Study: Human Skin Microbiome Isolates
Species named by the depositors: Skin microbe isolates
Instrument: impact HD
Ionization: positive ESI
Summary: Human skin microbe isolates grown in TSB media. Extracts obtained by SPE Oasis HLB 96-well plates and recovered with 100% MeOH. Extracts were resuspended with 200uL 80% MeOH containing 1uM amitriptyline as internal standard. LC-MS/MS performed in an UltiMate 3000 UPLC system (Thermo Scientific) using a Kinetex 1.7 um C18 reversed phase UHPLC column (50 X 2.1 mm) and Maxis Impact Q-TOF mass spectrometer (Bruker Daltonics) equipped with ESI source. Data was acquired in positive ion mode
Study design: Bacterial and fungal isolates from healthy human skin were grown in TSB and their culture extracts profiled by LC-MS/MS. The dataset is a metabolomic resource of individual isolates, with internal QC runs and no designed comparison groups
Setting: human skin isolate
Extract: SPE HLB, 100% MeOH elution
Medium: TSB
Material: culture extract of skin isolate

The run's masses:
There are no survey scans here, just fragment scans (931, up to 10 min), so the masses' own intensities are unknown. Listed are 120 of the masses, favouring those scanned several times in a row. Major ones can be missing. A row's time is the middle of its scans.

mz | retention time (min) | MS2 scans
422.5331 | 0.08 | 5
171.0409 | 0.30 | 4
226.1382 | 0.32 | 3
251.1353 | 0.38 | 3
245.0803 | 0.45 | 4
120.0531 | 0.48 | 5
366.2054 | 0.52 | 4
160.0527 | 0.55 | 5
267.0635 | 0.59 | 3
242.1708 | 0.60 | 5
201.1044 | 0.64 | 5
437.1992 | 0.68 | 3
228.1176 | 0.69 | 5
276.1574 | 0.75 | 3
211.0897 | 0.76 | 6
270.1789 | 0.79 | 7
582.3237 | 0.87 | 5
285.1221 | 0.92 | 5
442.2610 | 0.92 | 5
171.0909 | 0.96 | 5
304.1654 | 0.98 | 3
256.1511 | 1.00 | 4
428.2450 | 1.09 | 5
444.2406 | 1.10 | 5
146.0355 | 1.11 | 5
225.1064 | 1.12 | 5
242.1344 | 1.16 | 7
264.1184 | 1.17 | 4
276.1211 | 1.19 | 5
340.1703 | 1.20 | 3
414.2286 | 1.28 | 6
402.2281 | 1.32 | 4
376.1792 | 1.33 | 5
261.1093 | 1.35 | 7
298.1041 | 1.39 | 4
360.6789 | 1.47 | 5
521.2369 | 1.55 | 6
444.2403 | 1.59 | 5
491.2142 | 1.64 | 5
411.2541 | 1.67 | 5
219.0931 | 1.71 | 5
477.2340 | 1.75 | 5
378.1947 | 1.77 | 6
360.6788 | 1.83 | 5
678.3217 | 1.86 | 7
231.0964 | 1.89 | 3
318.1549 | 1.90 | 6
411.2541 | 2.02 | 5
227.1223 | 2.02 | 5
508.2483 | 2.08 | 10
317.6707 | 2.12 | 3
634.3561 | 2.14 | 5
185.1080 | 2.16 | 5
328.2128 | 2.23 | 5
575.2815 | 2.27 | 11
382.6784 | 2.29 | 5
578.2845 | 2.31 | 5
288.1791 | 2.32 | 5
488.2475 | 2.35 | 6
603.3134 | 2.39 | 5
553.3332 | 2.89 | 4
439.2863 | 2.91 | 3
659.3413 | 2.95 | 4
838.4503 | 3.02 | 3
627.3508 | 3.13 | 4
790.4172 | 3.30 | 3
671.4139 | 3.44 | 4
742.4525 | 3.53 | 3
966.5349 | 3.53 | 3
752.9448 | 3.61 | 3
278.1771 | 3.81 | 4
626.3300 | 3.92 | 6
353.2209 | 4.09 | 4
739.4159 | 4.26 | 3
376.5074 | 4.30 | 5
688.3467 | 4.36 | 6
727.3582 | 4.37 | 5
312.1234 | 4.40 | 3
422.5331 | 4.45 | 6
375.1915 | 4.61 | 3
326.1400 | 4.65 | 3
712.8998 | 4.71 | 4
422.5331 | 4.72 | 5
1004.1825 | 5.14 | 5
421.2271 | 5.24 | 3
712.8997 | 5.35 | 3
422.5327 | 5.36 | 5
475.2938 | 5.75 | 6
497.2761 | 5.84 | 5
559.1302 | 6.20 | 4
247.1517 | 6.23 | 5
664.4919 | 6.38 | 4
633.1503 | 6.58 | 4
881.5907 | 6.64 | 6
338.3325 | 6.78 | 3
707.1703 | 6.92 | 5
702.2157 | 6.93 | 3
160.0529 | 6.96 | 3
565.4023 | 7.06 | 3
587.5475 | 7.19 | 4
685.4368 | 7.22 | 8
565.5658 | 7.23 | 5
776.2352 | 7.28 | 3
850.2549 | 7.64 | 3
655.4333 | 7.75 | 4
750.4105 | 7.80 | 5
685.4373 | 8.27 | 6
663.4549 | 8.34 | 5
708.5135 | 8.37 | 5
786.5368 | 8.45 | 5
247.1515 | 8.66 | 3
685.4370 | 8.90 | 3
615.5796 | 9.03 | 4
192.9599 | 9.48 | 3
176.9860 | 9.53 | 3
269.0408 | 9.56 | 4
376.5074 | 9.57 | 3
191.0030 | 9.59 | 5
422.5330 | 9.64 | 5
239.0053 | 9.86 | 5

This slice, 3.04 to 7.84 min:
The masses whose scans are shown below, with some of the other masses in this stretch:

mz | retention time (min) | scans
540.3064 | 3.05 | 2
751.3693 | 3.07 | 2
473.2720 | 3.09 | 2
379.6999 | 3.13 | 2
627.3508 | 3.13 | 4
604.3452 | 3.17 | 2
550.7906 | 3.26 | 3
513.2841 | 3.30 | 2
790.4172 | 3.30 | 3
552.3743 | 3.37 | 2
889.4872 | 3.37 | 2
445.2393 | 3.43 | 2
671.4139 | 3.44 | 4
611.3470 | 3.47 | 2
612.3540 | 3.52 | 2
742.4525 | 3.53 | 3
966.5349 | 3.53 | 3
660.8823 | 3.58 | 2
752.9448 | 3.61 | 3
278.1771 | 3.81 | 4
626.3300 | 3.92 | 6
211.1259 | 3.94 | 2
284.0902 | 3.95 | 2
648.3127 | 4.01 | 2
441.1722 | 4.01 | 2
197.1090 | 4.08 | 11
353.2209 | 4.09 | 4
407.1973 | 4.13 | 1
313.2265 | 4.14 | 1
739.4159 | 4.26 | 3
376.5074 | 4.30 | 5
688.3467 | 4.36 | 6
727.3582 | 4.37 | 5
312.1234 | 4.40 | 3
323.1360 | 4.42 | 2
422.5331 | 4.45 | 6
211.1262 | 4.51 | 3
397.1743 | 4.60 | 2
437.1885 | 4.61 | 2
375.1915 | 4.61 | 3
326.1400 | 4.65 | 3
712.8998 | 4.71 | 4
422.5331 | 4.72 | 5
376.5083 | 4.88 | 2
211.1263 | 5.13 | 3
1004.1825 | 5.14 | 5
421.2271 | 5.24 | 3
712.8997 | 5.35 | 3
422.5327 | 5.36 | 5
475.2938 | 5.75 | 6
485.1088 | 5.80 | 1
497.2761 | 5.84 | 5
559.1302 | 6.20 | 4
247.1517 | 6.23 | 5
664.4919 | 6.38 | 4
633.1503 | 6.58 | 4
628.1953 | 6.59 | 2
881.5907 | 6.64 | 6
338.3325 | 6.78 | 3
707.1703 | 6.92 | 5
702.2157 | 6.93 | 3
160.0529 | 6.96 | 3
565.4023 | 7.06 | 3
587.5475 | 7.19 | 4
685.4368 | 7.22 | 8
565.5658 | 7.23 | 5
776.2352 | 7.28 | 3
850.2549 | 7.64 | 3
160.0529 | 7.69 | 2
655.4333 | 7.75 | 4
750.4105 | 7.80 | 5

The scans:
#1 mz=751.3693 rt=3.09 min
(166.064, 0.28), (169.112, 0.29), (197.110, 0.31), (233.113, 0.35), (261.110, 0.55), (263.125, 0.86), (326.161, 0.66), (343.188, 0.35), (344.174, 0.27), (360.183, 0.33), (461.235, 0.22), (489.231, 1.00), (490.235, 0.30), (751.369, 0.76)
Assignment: Best ion formula, uncertain: C38H51N6O10+. This spectrum alone may not be enough to confirm it.
Peak formulas, by exact mass:
- m/z 751.369 precursor
- m/z 489.231 C19H33N6O9+
- m/z 461.235 C18H33N6O8+
- m/z 360.183 C23H24N2O2+•
- m/z 343.188 C17H23N6O2+
- m/z 326.161 C17H20N5O2+
- m/z 263.125 C11H15N6O2+
- m/z 261.110 C11H13N6O2+
- m/z 233.113 C9H17N2O5+
- m/z 166.064 C12H8N+
Structure candidates for C38H50N6O10 [M+H]+, most likely first:
- 0.42 CC(C)C(NC(=O)C1CCCN1C(=O)C(N)Cc1ccc(O)cc1)C(=O)NC(CCC(=O)O)C(=O)N1CCCC1C(=O)NC(Cc1ccccc1)C(=O)O
- 0.58 other

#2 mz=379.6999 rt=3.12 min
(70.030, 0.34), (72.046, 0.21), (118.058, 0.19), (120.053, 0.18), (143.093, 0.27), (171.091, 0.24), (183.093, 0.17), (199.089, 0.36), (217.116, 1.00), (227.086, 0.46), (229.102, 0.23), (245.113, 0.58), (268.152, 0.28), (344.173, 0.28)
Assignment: By mass alone: 171.091 C11H11N2+, 143.093 C5H11N4O+. Formula: undetermined. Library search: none.

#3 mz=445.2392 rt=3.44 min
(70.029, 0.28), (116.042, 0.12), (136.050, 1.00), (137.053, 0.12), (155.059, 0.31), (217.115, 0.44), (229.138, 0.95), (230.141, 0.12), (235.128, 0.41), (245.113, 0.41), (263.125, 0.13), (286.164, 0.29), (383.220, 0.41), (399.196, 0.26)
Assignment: Probably not a sample metabolite as such: magnesium adduct ion, MgC17H38N2O8Na+.

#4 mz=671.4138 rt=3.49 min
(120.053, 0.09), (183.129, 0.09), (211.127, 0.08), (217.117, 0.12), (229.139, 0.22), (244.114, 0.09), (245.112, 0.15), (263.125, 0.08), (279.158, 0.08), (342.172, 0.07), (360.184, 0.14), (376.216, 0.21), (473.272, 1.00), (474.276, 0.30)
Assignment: Best ion formula, uncertain: C35H55N6O7+. This spectrum alone may not be enough to confirm it.
Peak formulas, by exact mass:
- m/z 473.272 C20H37N6O7+
- m/z 360.184 C23H24N2O2+•
- m/z 342.172 C21H20N5+
- m/z 263.125 C11H15N6O2+
- m/z 245.112 C10H17N2O5+
- m/z 244.114 C6H18N3O7+

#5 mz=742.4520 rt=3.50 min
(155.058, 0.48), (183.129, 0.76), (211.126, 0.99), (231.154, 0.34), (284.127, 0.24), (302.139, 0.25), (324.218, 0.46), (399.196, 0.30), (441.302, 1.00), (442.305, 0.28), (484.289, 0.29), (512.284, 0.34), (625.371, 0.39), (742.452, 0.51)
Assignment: Best ion formula, uncertain: C38H60N7O8+. This spectrum alone may not be enough to confirm it.
Peak formulas, by exact mass:
- m/z 742.452 precursor
- m/z 625.371 C33H49N6O6+
- m/z 399.196 C27H27O3+
- m/z 324.218 C19H26N5+
- m/z 302.139 C17H20NO4+
- m/z 155.058 C7H9NO3+•
Structure candidates for C38H59N7O8 [M+H]+, most likely first:
- 0.13 CCC(C)C(NC(=O)C(NC(=O)C1CCCN1C(=O)C(Cc1ccccc1)NC(=O)C1CCCN1C(=O)CN)C(C)CC)C(=O)NC(C(=O)O)C(C)C
- 0.07 CCC(C)C(NC(=O)C1CCCN1C(=O)C(Cc1ccccc1)NC(=O)C1CCCN1C(=O)CN)C(=O)NC(CC(C)C)C(=O)NC(C(=O)O)C(C)C
- 0.80 other

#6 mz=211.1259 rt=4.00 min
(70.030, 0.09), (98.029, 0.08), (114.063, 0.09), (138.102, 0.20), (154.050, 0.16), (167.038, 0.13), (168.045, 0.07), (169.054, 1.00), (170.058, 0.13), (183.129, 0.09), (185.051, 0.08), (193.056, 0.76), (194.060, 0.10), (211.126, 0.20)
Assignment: Formula: undetermined. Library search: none.

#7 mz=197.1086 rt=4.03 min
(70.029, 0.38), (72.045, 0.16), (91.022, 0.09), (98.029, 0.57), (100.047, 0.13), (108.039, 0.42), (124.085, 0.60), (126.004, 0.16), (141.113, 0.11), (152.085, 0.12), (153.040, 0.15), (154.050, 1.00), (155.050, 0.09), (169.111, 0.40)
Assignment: Formula: undetermined. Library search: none.

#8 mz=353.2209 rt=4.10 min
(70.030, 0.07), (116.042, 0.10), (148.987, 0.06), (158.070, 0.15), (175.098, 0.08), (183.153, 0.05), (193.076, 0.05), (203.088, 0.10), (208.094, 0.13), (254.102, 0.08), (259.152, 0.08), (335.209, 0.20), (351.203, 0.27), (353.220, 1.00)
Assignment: Precursor loses H2O to 335.209. Formula: undetermined. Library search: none.

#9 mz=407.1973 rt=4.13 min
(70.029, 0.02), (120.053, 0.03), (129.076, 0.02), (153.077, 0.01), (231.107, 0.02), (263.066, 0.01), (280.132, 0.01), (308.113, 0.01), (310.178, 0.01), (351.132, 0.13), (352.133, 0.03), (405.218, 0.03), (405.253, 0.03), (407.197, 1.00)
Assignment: By mass alone: 153.077 C6H9N4O+. Formula: undetermined. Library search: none.

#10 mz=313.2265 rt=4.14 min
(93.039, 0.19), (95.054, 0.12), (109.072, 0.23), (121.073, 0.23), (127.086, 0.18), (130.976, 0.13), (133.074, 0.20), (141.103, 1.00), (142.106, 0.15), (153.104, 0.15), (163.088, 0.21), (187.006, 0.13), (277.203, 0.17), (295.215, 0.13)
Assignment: Precursor loses H2O to 295.215. By mass alone: 141.103 C7H13N2O+, 127.086 C6H11N2O+. Formula: undetermined. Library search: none.

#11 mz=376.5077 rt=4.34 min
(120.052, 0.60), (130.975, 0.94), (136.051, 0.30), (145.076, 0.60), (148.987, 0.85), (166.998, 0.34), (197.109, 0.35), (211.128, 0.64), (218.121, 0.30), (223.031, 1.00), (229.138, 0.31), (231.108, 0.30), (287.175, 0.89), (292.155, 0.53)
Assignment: Reads as inorganic or metal-containing ion. This scan alone may not settle the call.

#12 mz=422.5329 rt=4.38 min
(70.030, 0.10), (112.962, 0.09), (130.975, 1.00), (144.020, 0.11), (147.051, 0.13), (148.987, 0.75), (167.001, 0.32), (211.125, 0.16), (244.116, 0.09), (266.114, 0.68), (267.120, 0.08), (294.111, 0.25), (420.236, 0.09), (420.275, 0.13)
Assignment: Reads as inorganic or metal-containing ion. This scan alone may not settle the call.

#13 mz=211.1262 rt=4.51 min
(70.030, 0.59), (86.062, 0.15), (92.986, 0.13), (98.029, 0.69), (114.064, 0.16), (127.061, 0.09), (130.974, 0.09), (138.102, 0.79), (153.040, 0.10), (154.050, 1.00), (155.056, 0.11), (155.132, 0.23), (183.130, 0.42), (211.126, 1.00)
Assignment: Precursor loses CO to 183.130. Formula: undetermined. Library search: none.

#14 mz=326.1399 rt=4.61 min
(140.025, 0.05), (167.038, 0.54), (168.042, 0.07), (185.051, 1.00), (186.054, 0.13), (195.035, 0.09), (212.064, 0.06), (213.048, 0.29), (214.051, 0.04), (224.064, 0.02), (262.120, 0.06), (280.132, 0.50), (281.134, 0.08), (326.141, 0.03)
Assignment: Best ion formula, uncertain: C19H20NO4+. Some main peaks are unassigned, so the spectrum may be mixed.

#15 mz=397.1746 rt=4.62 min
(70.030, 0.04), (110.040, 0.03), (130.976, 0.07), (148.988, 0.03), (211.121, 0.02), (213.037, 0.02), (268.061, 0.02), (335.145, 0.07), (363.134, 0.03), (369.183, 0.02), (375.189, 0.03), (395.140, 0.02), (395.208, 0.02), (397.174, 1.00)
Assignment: Best ion formula, uncertain: C20H26N2NaO5+. This scan alone may not settle the call.

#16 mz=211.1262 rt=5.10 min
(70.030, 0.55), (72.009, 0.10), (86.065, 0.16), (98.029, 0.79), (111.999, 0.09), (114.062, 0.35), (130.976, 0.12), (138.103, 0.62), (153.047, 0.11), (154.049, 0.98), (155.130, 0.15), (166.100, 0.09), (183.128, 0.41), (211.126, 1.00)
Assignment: Formula: undetermined. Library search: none.

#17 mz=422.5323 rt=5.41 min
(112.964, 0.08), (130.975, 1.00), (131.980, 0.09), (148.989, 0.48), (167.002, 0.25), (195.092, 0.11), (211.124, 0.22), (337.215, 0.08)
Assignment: Reads as inorganic or metal-containing ion.

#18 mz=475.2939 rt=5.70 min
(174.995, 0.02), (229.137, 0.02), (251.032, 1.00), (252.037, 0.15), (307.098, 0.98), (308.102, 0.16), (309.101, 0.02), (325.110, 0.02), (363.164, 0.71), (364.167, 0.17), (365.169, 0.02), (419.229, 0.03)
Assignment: Best ion formula, uncertain: C26H35N8O+. Another ion of the same compound would help confirm this. Some main peaks are unassigned, so the spectrum may be mixed.

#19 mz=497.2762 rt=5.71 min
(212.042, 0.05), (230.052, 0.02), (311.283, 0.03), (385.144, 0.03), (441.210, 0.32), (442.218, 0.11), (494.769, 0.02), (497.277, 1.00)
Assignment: Best ion formula, uncertain: C26H34N8NaO+. This scan alone may not settle the call.

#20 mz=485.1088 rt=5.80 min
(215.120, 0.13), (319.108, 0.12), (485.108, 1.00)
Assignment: Reads as siloxane background ion. This scan alone may not settle the call.

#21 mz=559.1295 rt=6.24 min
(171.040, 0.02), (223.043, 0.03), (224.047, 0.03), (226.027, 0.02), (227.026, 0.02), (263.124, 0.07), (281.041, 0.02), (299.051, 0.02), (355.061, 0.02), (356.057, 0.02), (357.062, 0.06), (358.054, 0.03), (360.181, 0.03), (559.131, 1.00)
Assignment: Best ion formula, uncertain: C26H25ClN6NaO3S+. This scan alone may not settle the call.
Peak formulas, by exact mass:
- m/z 559.131 precursor
- m/z 358.054 C21H12NO3S+
- m/z 223.043 C11H11O3S+
Structure candidates for C26H25ClN6O3S [M+Na]+, most likely first:
- 0.08 N#CCCN(C1CCCC1)S(=O)(=O)c1ccc(Nc2ncc3c(n2)-c2ccc(Cl)cc2NC(=O)C3)cc1
- 0.03 [C-]#[N+]CCN(C1CCCC1)S(=O)(=O)c1ccc(Nc2ncc3c(n2)-c2ccc(Cl)cc2NC(=O)C3)cc1
- 0.89 other

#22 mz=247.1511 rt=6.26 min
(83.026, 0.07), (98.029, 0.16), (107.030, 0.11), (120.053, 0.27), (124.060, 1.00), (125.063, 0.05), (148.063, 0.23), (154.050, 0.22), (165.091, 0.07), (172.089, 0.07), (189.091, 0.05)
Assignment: Formula: undetermined. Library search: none.

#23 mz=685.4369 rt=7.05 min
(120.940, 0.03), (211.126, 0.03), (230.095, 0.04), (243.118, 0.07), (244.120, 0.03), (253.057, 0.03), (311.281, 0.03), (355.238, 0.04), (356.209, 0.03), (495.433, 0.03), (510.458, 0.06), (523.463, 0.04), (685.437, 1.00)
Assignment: Best ion formula, uncertain: C37H67O7P2+. This scan alone may not settle the call.

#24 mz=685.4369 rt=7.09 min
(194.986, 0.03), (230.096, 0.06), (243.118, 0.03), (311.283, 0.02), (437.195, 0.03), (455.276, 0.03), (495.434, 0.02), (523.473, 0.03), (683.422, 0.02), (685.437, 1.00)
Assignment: Best ion formula, uncertain: C37H67O7P2+. This scan alone may not settle the call.

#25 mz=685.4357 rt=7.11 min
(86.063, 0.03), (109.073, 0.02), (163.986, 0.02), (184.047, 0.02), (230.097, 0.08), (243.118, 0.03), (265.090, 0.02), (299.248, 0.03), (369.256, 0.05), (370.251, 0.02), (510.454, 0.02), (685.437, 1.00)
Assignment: Best ion formula, uncertain: C37H67O7P2+. This scan alone may not settle the call.

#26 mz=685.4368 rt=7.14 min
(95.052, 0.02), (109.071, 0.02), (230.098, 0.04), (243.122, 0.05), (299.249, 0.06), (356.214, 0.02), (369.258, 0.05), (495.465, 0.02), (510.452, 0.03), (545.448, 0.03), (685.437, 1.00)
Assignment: Best ion formula, uncertain: C37H67O7P2+. This scan alone may not settle the call.

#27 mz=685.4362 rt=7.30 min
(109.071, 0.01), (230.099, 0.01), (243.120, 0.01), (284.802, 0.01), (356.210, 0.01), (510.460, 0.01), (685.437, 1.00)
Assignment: Best ion formula, uncertain: C37H67O7P2+. This scan alone may not settle the call.

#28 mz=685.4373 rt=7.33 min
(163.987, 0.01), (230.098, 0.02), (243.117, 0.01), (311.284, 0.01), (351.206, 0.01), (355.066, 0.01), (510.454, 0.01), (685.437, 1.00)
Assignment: Best ion formula, uncertain: C37H67O7P2+. This scan alone may not settle the call.

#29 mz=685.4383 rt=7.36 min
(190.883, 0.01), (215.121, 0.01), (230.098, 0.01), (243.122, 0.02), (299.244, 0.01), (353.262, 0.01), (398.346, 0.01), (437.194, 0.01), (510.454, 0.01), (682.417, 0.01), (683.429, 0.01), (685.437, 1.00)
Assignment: Best ion formula, uncertain: C37H67O7P2+. This scan alone may not settle the call.

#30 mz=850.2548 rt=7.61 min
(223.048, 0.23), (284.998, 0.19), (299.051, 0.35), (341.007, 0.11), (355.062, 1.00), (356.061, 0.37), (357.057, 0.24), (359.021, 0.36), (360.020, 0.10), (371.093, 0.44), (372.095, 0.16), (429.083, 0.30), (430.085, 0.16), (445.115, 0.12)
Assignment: Best ion formula, uncertain: C42H44NO18+. Another ion of the same compound would help confirm this.
Peak formulas, by exact mass:
- m/z 445.115 C25H19NO7+•
- m/z 429.083 C21H17O10+
- m/z 360.020 C12H10NO12+
- m/z 356.061 C14H14NO10+
- m/z 223.048 C10H9NO5+•

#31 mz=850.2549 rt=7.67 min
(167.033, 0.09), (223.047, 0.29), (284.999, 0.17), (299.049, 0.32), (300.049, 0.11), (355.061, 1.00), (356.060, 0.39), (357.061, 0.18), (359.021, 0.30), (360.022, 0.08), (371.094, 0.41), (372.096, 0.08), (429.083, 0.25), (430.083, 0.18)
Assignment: Best ion formula, uncertain: C42H44NO18+. Another ion of the same compound would help confirm this.
Peak formulas, by exact mass:
- m/z 430.083 C13H20NO15+
- m/z 429.083 C21H17O10+
- m/z 356.060 C11H16O13+•
- m/z 223.047 C10H9NO5+•
- m/z 167.033 C8H7O4+

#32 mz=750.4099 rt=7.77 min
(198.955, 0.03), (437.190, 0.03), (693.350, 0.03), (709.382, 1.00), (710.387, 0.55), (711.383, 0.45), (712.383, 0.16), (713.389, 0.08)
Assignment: Tentative formulas, best first: C34H67NNaO11P2+ 0.10. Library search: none.

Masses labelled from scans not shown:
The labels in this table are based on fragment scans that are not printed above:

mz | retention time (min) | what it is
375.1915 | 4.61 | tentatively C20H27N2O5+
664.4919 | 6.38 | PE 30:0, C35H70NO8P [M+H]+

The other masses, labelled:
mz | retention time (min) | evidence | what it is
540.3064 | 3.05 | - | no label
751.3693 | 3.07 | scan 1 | tentatively C38H51N6O10+
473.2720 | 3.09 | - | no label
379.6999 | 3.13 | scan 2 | no label
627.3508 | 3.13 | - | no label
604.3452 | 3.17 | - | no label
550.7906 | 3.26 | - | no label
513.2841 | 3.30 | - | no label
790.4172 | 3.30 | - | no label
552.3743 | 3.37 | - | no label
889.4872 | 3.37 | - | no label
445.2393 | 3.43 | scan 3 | probably a magnesium adduct ion
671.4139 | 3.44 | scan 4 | tentatively C35H55N6O7+
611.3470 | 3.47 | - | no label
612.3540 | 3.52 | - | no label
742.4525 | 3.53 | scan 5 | tentatively C38H60N7O8+
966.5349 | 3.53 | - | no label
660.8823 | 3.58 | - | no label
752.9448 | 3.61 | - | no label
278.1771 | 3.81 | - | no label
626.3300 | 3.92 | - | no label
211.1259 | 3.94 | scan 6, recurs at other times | no label (perhaps background, or a peak's tail)
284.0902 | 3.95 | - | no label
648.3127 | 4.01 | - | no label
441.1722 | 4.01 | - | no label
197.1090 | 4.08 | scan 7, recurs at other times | no label (perhaps background, or a peak's tail)
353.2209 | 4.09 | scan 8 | no label
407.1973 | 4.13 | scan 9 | no label
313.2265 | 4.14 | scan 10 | no label
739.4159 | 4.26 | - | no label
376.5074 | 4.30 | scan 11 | probably an inorganic or metal-containing ion
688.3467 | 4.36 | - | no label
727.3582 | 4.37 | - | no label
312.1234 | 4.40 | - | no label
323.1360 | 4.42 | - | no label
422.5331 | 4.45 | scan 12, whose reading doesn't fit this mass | no label
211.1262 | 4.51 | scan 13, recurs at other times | no label (perhaps background, or a peak's tail)
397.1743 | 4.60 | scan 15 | tentatively C20H26N2NaO5+
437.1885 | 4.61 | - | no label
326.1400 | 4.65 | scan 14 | tentatively C19H20NO4+ (the spectrum may be mixed)
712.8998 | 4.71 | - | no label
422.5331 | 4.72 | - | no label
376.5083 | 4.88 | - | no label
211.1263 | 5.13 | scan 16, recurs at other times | no label (perhaps background, or a peak's tail)
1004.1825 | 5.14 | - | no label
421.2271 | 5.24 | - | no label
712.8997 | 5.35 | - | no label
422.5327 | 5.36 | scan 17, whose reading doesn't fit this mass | no label
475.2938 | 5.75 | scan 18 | tentatively C26H35N8O+ (the spectrum may be mixed)
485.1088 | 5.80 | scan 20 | probably a siloxane background ion
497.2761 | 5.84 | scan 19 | tentatively C26H34N8NaO+
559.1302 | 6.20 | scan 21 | tentatively C26H25ClN6NaO3S+
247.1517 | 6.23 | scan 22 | no label
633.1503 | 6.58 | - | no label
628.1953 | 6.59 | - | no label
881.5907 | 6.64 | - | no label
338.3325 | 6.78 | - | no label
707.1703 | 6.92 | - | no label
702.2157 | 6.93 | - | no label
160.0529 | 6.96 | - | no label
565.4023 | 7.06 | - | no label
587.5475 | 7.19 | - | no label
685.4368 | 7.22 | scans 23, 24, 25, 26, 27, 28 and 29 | tentatively C37H67O7P2+
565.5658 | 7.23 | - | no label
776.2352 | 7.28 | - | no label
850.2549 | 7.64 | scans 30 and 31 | tentatively C42H44NO18+
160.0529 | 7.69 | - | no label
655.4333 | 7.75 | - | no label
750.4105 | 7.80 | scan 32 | no label